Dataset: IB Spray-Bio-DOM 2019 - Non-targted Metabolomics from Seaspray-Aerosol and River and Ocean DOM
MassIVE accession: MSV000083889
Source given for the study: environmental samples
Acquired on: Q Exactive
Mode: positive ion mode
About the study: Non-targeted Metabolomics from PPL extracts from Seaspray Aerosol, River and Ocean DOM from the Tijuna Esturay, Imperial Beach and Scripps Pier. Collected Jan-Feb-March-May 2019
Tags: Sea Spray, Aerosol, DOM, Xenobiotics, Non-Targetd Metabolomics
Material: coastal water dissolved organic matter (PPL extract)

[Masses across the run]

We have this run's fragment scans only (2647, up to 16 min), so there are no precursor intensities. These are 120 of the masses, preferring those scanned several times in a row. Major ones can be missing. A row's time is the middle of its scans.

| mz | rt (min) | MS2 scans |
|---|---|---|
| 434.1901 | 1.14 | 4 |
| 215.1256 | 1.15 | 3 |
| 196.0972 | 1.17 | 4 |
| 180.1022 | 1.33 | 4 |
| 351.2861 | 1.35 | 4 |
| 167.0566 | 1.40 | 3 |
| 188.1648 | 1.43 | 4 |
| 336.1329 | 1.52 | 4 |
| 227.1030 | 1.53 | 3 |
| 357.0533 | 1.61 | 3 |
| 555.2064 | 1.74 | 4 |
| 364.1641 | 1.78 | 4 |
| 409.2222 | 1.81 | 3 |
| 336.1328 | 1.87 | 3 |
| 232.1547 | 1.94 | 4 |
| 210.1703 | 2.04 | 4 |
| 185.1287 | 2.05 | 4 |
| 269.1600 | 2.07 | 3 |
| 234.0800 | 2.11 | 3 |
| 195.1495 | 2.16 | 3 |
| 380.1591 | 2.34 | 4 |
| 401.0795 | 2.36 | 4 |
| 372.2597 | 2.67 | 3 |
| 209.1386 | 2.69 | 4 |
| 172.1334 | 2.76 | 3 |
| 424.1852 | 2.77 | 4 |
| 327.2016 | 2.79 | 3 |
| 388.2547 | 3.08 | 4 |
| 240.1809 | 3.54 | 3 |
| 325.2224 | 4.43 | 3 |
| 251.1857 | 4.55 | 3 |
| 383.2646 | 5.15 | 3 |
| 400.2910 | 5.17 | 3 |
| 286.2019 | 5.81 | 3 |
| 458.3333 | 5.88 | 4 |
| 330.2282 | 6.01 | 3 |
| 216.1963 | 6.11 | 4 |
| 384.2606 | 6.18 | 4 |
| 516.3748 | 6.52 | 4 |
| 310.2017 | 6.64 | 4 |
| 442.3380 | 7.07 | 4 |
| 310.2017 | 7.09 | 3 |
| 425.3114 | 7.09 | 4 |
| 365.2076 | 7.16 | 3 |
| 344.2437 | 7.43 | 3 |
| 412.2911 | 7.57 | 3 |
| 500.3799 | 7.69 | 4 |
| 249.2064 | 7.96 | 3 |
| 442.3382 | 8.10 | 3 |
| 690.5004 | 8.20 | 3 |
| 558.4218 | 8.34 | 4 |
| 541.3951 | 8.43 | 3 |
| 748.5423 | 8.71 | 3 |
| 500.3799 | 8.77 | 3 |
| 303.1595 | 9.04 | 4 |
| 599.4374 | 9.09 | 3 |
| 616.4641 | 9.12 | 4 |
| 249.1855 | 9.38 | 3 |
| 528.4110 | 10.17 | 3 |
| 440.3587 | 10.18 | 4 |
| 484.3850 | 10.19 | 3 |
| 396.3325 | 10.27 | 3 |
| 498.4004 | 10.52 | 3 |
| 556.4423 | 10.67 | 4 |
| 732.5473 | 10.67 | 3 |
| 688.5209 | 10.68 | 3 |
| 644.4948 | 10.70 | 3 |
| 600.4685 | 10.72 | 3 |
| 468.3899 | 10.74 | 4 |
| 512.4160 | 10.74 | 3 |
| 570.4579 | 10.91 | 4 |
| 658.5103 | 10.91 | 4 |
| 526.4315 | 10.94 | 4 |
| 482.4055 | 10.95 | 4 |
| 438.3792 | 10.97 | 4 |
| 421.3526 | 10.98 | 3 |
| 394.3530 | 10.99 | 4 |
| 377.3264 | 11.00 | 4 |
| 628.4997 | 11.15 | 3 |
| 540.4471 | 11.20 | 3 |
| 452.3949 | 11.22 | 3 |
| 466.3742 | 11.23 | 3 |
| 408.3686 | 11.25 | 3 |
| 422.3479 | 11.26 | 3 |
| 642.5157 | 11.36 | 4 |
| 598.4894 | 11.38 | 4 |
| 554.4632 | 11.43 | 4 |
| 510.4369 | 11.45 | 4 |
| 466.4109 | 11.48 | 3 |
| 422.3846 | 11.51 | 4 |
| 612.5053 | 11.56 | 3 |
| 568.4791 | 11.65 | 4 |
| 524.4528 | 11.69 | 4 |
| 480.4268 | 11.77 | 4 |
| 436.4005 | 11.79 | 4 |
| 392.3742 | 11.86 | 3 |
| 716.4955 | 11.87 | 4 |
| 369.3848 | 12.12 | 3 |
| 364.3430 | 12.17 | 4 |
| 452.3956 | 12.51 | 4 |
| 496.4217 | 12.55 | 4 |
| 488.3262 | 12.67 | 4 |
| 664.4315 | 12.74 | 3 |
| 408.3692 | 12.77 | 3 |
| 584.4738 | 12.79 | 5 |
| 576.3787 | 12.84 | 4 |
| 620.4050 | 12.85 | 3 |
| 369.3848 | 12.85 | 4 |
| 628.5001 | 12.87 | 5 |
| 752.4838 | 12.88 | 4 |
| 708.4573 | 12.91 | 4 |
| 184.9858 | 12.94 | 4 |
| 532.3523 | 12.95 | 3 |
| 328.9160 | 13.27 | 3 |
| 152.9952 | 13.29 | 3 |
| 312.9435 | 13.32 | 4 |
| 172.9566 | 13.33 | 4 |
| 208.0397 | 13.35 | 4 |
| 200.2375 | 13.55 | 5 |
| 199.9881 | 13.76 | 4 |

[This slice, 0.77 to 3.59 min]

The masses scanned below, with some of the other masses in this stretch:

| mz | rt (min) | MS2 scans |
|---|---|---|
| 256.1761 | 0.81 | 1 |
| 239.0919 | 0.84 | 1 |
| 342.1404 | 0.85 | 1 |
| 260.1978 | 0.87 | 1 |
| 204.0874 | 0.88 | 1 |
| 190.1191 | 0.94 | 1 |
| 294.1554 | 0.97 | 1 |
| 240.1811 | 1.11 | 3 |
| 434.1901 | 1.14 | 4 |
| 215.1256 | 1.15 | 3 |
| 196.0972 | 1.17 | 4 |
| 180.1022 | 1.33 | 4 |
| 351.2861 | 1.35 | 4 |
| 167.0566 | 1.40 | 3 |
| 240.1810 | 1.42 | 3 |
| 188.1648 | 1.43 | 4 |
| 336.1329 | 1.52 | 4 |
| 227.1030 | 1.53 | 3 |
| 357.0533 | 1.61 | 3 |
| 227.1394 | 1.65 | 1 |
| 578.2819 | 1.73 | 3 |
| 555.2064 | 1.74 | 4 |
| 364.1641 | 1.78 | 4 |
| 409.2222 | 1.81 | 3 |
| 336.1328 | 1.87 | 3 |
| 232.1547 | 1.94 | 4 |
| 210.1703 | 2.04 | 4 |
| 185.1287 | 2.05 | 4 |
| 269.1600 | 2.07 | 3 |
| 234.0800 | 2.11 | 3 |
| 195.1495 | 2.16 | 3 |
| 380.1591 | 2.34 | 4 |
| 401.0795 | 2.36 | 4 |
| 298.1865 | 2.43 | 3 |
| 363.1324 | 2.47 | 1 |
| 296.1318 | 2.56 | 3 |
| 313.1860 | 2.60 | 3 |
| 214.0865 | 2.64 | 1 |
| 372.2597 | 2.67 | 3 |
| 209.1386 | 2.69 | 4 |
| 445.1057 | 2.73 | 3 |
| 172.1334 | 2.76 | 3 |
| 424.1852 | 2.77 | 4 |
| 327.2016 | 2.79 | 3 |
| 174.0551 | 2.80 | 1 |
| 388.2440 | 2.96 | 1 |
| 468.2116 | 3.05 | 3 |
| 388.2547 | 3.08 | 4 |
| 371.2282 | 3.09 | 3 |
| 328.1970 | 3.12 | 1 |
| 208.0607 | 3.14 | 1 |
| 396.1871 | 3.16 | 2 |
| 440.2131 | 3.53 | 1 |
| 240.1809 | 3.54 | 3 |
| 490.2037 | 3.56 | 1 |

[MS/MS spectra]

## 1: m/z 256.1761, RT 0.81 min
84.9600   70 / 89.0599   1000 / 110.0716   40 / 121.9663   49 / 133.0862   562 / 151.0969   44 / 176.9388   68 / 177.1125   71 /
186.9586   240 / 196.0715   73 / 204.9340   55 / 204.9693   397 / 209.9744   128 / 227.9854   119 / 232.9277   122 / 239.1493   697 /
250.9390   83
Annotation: The ion is C10H26NO6+. Another ion of the same compound would help confirm this.
Assigned peaks:
89.0599 C4H9O2+
151.0969 C6H15O4+
177.1125 C8H17O4+
239.1493 C10H23O6+ (loss of NH3)

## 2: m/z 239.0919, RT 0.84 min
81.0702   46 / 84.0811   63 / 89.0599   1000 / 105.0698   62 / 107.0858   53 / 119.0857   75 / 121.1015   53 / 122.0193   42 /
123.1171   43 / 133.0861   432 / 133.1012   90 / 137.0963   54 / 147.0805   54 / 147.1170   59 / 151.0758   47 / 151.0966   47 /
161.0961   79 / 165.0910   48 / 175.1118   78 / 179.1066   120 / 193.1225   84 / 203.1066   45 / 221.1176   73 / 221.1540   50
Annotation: Best ion formula, uncertain: C12H15O5+. The call may need more than this one scan.
Assigned peaks:
81.0702 C6H9+
89.0599 C4H9O2+
105.0698 C8H9+
107.0858 C8H11+
119.0857 C9H11+
121.1015 C9H13+
123.1171 C9H15+
137.0963 C9H13O+
147.0805 C10H11O+ (loss of C2H4O4)
151.0758 C9H11O2+ (loss of C3H4O3)
161.0961 C11H13O+ (loss of CH2O4)
165.0910 C10H13O2+ (loss of C2H2O3)

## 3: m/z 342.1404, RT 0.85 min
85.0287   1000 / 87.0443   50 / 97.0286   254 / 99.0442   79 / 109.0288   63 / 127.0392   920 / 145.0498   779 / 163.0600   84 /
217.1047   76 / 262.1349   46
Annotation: Ion C12H24NO10+, likely [M+NH4]+ of C12H20O10; structure open.
Ranked candidates for C12H20O10 [M+NH4]+:
bis-fructose 2',1:2,1'-dianhydride, OCC1OC2(COC3(CO2)OC(CO)C(O)C3O)C(O)C1O 0.11
OCC1OC(O)C(O)C(O)C1OC1OC2COC(C2O)C1O 0.10
OCC1OC2OCC3(OCC(O)C(O)C3O)OC2C(O)C1O 0.10
OCC1OC2OC3C(OC(CO)C(O)C3O)OC2C(O)C1O 0.10
OCC1OC2OCC3(OC(CO)C(O)C3O)OC2C(O)C1O 0.09
not listed 0.50
Assigned peaks:
85.0287 C4H5O2+
87.0443 C4H7O2+
97.0286 C5H5O2+
99.0442 C5H7O2+
109.0288 C6H5O2+
127.0392 C6H7O3+
145.0498 C6H9O4+
163.0600 C6H11O5+

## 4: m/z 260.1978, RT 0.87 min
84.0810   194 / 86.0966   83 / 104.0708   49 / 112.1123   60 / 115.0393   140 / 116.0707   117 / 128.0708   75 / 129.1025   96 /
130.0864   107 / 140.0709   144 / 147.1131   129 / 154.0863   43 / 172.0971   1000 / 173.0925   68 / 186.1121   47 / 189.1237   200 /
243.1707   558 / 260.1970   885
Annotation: Ion C12H26N3O3+, likely [M+H]+ of C12H25N3O3; structure open.
Ranked candidates for C12H25N3O3 [M+H]+:
N1-glutarylspermidine, NCCCCNCCCNC(=O)CCCC(=O)O 0.12
not listed 0.88
Assigned peaks:
84.0810 C5H10N+
86.0966 C5H12N+
104.0708 C4H10NO2+
112.1123 C7H14N+
115.0393 C5H7O3+
116.0707 C5H10NO2+
128.0708 C6H10NO2+
129.1025 C6H13N2O+
130.0864 C6H12NO2+
140.0709 C7H10NO2+
147.1131 C6H15N2O2+
172.0971 C8H14NO3+ (loss of C4H12N2)
173.0925 C7H13N2O3+ (loss of C5H13N)
186.1121 C9H16NO3+ (loss of C3H10N2)
189.1237 C8H17N2O3+ (loss of C4H9N)
243.1707 C12H23N2O3+ (loss of NH3)
260.1970 precursor

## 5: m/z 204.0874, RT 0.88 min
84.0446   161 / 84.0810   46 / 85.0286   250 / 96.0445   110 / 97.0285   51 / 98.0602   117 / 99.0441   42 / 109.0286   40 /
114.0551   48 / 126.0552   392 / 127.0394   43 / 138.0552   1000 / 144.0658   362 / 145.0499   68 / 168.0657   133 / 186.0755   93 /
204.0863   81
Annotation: Neutral formula C8H15NO6 ([M+H-H2O]+); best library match N-acetylglucosamine, SMILES CC(=O)NC1C(O)OC(CO)C(O)C1O. Alternative with the same formula: N-Acetyl-D-Mannosamine (CC(O)=NC(C=O)C(O)C(O)C(O)CO). Belongs to Organooxygen compounds.
Assigned peaks:
84.0446 C4H6NO+
96.0445 C5H6NO+
97.0285 C5H5O2+
98.0602 C5H8NO+
99.0441 C5H7O2+
109.0286 C6H5O2+
114.0551 C5H8NO2+ (loss of C3H6O3)
126.0552 C6H8NO2+ (loss of C2H6O3)
127.0394 C6H7O3+ (loss of C2H7NO2)
138.0552 C7H8NO2+
144.0658 C6H10NO3+ (loss of C2H4O2)
168.0657 C8H10NO3+ (loss of 2 H2O)
186.0755 C8H12NO4+ (loss of H2O)
204.0863 precursor

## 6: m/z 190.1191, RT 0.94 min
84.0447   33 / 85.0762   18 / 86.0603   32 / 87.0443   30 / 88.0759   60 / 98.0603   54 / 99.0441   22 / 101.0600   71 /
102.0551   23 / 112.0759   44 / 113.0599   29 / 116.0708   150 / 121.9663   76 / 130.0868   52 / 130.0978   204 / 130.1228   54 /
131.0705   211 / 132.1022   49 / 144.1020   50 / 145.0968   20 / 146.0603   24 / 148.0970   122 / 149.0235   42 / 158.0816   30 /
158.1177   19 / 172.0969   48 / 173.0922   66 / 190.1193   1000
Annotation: Ion C7H16N3O3+, likely [M+H]+ of C7H15N3O3; structure open.
Assigned peaks:
84.0447 C4H6NO+
85.0762 C4H9N2+
86.0603 C4H8NO+
87.0443 C4H7O2+
88.0759 C4H10NO+
98.0603 C5H8NO+ (loss of C2H8N2O2)
99.0441 C5H7O2+ (loss of C2H9N3O)
101.0600 C5H9O2+ (loss of C2H7N3O)
102.0551 C4H8NO2+ (loss of C3H8N2O)
112.0759 C6H10NO+ (loss of CH6N2O2)
113.0599 C6H9O2+ (loss of CH7N3O)
116.0708 C5H10NO2+ (loss of C2H6N2O)
130.0868 C6H12NO2+ (loss of CH4N2O)
130.0978 C5H12N3O+ (loss of C2H4O2)
131.0705 C6H11O3+ (loss of CH5N3)
145.0968 C6H13N2O2+ (loss of CH3NO)
148.0970 C6H14NO3+ (loss of CH2N2)
173.0922 C7H13N2O3+ (loss of NH3)
190.1193 precursor

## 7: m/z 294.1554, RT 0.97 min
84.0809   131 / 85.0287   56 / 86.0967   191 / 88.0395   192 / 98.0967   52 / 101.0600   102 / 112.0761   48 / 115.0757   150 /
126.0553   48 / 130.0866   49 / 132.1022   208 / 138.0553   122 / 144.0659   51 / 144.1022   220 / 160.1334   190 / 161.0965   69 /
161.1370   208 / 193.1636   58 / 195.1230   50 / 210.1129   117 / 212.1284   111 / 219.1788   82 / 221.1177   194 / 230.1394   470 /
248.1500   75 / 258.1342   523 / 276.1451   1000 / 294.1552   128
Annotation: Ion C12H24NO7+, likely [M+H]+ of C12H23NO7; structure open.
Assigned peaks:
84.0809 C5H10N+
85.0287 C4H5O2+
86.0967 C5H12N+
88.0395 C3H6NO2+
98.0967 C6H12N+
101.0600 C5H9O2+
112.0761 C6H10NO+
115.0757 C6H11O2+
126.0553 C6H8NO2+
130.0866 C6H12NO2+
132.1022 C6H14NO2+
138.0553 C7H8NO2+
144.0659 C6H10NO3+
144.1022 C7H14NO2+
160.1334 C8H18NO2+
161.0965 C11H13O+
195.1230 C8H19O5+ (loss of C4H5NO2)
210.1129 C11H16NO3+
212.1284 C11H18NO3+
230.1394 C11H20NO4+ (loss of CH2O2 + H2O)
248.1500 C11H22NO5+ (loss of CH2O2)
258.1342 C12H20NO5+ (loss of 2 H2O)
276.1451 C12H22NO6+ (loss of H2O)
294.1552 precursor

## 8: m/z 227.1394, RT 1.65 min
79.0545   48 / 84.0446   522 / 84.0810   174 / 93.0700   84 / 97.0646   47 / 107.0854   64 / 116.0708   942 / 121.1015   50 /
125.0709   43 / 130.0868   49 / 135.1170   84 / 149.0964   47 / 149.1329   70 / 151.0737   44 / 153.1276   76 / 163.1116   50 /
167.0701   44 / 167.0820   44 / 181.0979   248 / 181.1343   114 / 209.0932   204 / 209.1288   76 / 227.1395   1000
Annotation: Ion C11H19N2O3+, likely [M+H]+ of C11H18N2O3; structure open.
Assigned peaks:
79.0545 C6H7+
84.0446 C4H6NO+
84.0810 C5H10N+
93.0700 C7H9+
97.0646 C6H9O+
107.0854 C8H11+
116.0708 C5H10NO2+
121.1015 C9H13+
125.0709 C6H9N2O+
130.0868 C6H12NO2+ (loss of C5H7NO)
135.1170 C10H15+ (loss of CH4N2O3)
149.0964 C10H13O+ (loss of CH6N2O2)
153.1276 C10H17O+ (loss of CH2N2O2)
167.0701 C9H11O3+ (loss of C2H8N2)
167.0820 C8H11N2O2+ (loss of C3H8O)
181.0979 C9H13N2O2+ (loss of C2H6O)
181.1343 C10H17N2O+ (loss of CH2O2)
209.1288 C11H17N2O2+ (loss of H2O)
227.1395 precursor

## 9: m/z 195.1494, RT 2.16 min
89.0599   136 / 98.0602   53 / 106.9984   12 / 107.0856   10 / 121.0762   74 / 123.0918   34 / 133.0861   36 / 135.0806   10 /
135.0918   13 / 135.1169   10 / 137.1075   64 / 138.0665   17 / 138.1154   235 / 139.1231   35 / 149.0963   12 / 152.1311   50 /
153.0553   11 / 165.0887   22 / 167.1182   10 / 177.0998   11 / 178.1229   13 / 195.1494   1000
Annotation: The ion is C11H19N2O+.
Assigned peaks:
98.0602 C5H8NO+ (loss of C6H11N)
107.0856 C8H11+ (loss of C3H8N2O)
121.0762 C7H9N2+ (loss of C4H10O)
123.0918 C7H11N2+ (loss of C4H8O)
135.0806 C9H11O+ (loss of C2H8N2)
135.0918 C8H11N2+ (loss of C3H8O)
135.1169 C10H15+ (loss of CH4N2O)
137.1075 C8H13N2+ (loss of C3H6O)
139.1231 C8H15N2+ (loss of C3H4O)
149.0963 C10H13O+ (loss of CH6N2)
167.1182 C9H15N2O+ (loss of C2H4)
178.1229 C11H16NO+ (loss of NH3)
195.1494 precursor

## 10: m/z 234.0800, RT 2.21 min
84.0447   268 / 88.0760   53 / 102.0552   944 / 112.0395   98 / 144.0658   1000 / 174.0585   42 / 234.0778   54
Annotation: Ion C9H16NO4S+, likely [M+H]+ of C9H15NO4S; structure open.
Assigned peaks:
84.0447 C4H6NO+
88.0760 C4H10NO+
102.0552 C4H8NO2+
112.0395 C5H6NO2+
144.0658 C6H10NO3+ (loss of C3H6OS)
174.0585 C7H12NO2S+ (loss of C2H4O2)
234.0778 precursor

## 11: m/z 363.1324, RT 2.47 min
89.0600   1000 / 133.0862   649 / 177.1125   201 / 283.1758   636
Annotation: The ion is C12H27O10S+. Another ion of the same compound would help confirm this.
Assigned peaks:
89.0600 C4H9O2+
177.1125 C8H17O4+
283.1758 C12H27O7+ (loss of SO3)

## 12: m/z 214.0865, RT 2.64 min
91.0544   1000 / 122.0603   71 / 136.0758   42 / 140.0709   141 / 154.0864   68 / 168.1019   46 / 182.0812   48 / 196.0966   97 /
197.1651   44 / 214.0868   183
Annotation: Best ion formula, uncertain: C13H12NO2+.
Assigned peaks:
91.0544 C7H7+
122.0603 C7H8NO+ (loss of C6H4O)
214.0868 precursor

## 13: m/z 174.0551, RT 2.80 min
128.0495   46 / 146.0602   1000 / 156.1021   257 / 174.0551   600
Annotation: Ion C10H8NO2+, likely [M+H]+ of C10H7NO2; structure open.
Ranked candidates for C10H7NO2 [M+H]+:
2-quinolinecarboxylic acid, O=C(O)c1ccc2ccccc2n1 0.47
not listed 0.53
Assigned peaks:
128.0495 C9H6N+ (loss of CH2O2)
146.0602 C9H8NO+ (loss of CO)
174.0551 precursor

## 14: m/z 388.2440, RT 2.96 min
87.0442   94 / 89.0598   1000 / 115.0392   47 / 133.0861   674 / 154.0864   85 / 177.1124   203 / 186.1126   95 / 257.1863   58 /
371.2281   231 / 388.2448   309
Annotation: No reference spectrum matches. No formula scored well. Small ions: 154.0864 C8H12NO2+, 89.0598 C4H9O2+, 87.0442 C4H7O2+.

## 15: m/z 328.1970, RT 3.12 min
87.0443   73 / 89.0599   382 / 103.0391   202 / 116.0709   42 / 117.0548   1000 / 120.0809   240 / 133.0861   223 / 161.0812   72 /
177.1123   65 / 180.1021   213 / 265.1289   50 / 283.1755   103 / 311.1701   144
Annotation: The ion is C13H30NO8+. Likely class: Carboxylic acids and derivatives.
Assigned peaks:
87.0443 C4H7O2+
89.0599 C4H9O2+
103.0391 C4H7O3+
117.0548 C5H9O3+
161.0812 C7H13O4+
177.1123 C8H17O4+
180.1021 C10H14NO2+
265.1289 C11H21O7+
283.1755 C12H27O7+ (loss of CH3NO)
311.1701 C13H27O8+ (loss of NH3)

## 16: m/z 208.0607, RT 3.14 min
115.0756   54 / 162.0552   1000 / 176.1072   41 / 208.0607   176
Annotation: Ion C10H10NO4+, likely [M+H]+ of C10H9NO4; structure open.
Ranked candidates for C10H9NO4 [M+H]+:
2-(6-hydroxy-2-oxo-1,3-dihydroindol-3-yl)acetic acid, O=C(O)CC1C(=O)Nc2cc(O)ccc21 0.08
2-(7-hydroxy-2-oxo-1,3-dihydroindol-3-yl)acetic acid, O=C(O)CC1C(=O)Nc2c(O)cccc21 0.07
2-(5-hydroxy-2-oxo-1,3-dihydroindol-3-yl)acetic acid, O=C(O)CC1C(=O)Nc2ccc(O)cc21 (in silico) 0.05
not listed 0.80
Assigned peaks:
162.0552 C9H8NO2+ (loss of CH2O2)
208.0607 precursor

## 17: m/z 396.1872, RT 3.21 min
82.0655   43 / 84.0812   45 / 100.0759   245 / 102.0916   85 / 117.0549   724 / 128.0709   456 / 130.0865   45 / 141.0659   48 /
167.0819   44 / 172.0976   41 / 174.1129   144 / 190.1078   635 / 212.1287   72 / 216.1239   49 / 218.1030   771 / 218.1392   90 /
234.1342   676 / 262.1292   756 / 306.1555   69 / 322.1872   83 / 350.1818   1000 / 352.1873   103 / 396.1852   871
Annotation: The ion is C16H30NO10+. Likely class: Carboxylic acids and derivatives.
Assigned peaks:
82.0655 C5H8N+
84.0812 C5H10N+
100.0759 C5H10NO+
102.0916 C5H12NO+
117.0549 C5H9O3+
128.0709 C6H10NO2+
130.0865 C6H12NO2+
172.0976 C8H14NO3+
174.1129 C8H16NO3+
190.1078 C8H16NO4+
212.1287 C11H18NO3+
216.1239 C10H18NO4+
218.1030 C9H16NO5+
218.1392 C10H20NO4+
234.1342 C10H20NO5+
262.1292 C11H20NO6+
306.1555 C13H24NO7+ (loss of C3H6O3)
322.1872 C14H28NO7+ (loss of C2H2O3)
350.1818 C15H28NO8+ (loss of CH2O2)
396.1852 precursor

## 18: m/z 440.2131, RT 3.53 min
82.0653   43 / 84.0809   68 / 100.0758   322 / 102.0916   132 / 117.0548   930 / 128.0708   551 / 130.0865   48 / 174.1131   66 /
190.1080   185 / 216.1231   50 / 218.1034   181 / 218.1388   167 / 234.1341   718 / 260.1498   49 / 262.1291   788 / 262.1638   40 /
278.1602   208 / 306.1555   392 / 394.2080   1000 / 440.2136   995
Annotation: The ion is C18H34NO11+. Likely class: Carboxylic acids and derivatives.
Assigned peaks:
82.0653 C5H8N+
84.0809 C5H10N+
100.0758 C5H10NO+
102.0916 C5H12NO+
117.0548 C5H9O3+
128.0708 C6H10NO2+
130.0865 C6H12NO2+
174.1131 C8H16NO3+
190.1080 C8H16NO4+
216.1231 C10H18NO4+
218.1034 C9H16NO5+
218.1388 C10H20NO4+
234.1341 C10H20NO5+
260.1498 C12H22NO5+
262.1291 C11H20NO6+
278.1602 C12H24NO6+
306.1555 C13H24NO7+
394.2080 C17H32NO9+ (loss of CH2O2)
440.2136 precursor

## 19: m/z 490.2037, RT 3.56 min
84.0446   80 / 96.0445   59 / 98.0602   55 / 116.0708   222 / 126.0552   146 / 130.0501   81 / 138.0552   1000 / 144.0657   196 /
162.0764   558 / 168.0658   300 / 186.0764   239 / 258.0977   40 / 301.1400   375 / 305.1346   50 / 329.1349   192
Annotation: Ion C20H32N3O11+, likely [M+H]+ of C20H31N3O11; structure open.
Ranked candidates for C20H31N3O11 [M+H]+:
COC(=O)CCC(NC(=O)C(C)NC(=O)C(C)OC1C(O)C2COC(O2)C1NC(C)=O)C(=O)O (in silico) 0.13
not listed 0.87
Assigned peaks:
84.0446 C4H6NO+
96.0445 C5H6NO+
98.0602 C5H8NO+
116.0708 C5H10NO2+
126.0552 C6H8NO2+
130.0501 C5H8NO3+
138.0552 C7H8NO2+
144.0657 C6H10NO3+
162.0764 C6H12NO4+
168.0658 C8H10NO3+
186.0764 C8H12NO4+
258.0977 C11H16NO6+
301.1400 C13H21N2O6+
305.1346 C12H21N2O7+
329.1349 C14H21N2O7+

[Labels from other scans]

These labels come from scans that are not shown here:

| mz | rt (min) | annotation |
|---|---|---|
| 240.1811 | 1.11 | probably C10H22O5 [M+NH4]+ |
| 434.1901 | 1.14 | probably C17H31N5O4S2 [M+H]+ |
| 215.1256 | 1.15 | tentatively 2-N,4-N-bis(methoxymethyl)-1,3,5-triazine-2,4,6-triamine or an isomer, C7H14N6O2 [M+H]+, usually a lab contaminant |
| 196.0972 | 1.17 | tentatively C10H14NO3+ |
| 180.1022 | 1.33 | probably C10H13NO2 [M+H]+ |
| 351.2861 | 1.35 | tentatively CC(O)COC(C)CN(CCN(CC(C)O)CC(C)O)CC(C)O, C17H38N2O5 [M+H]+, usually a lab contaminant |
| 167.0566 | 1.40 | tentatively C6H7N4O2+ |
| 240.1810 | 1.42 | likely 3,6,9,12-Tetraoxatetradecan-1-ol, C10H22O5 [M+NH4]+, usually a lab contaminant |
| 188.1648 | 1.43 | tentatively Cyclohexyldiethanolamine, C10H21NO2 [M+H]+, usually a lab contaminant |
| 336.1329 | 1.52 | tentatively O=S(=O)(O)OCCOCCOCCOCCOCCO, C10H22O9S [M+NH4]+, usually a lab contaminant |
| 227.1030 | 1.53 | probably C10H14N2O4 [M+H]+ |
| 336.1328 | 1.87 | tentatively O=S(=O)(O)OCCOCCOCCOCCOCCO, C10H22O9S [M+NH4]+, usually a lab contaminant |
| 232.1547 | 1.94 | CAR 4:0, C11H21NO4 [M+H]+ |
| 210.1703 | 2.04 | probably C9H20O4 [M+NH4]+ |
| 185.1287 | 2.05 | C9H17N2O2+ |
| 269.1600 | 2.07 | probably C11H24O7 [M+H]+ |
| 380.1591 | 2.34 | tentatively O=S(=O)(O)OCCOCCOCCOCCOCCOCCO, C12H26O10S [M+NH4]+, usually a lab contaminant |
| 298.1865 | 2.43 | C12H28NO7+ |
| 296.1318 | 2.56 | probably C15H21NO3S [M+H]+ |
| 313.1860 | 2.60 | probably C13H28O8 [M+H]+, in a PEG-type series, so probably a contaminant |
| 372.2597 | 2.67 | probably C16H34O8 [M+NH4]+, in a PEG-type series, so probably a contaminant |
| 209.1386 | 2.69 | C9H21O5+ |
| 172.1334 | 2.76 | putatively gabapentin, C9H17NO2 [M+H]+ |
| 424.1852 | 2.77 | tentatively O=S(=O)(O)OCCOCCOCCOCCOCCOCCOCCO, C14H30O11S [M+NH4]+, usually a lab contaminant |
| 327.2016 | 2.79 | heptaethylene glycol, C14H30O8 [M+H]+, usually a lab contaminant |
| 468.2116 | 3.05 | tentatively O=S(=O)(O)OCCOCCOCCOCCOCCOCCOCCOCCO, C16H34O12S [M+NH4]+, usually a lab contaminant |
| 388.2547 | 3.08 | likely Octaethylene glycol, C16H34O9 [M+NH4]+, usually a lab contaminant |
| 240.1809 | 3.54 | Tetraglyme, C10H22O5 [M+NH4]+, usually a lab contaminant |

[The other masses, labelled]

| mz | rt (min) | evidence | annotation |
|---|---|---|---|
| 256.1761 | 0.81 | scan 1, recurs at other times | probably C10H26NO6+ (perhaps background, or a peak's tail) |
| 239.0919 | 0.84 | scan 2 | tentatively C12H15O5+ |
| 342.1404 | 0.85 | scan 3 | probably C12H20O10 [M+NH4]+ |
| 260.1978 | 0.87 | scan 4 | probably C12H25N3O3 [M+H]+ |
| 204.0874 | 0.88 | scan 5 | putatively N-acetylglucosamine or an isomer, C8H15NO6 [M+H-H2O]+ |
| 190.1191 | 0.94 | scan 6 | probably C7H15N3O3 [M+H]+ |
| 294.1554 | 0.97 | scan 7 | probably C12H23NO7 [M+H]+ |
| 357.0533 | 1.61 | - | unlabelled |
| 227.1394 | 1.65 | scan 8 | probably C11H18N2O3 [M+H]+ |
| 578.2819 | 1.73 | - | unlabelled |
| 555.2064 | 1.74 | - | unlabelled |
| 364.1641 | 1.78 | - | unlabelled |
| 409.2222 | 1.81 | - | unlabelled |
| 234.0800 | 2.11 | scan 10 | probably C9H15NO4S [M+H]+ |
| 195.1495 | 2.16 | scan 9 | C11H19N2O+ |
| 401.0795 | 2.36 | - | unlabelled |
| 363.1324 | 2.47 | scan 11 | probably C12H27O10S+, in a PEG-type series, so probably a contaminant |
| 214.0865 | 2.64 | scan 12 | tentatively C13H12NO2+ |
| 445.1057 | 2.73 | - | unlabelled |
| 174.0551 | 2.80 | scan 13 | probably C10H7NO2 [M+H]+ |
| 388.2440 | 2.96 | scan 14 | unlabelled |
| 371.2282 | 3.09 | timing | probably [M+H]+ of the molecule that gives 388.2547 (likely Octaethylene glycol), usually a lab contaminant |
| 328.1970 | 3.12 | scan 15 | C13H30NO8+, in a PEG-type series, so probably a contaminant |
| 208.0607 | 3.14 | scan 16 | probably C10H9NO4 [M+H]+ |
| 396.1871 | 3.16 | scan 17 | C16H30NO10+ |
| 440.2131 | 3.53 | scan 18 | C18H34NO11+ |
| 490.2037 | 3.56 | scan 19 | probably C20H31N3O11 [M+H]+ |

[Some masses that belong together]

- At 3.08 min, 2 masses probably come from one molecule, likely Octaethylene glycol (C16H34O9), usually a lab contaminant: 388.2547 [M+NH4]+ and 371.2282 [M+H]+.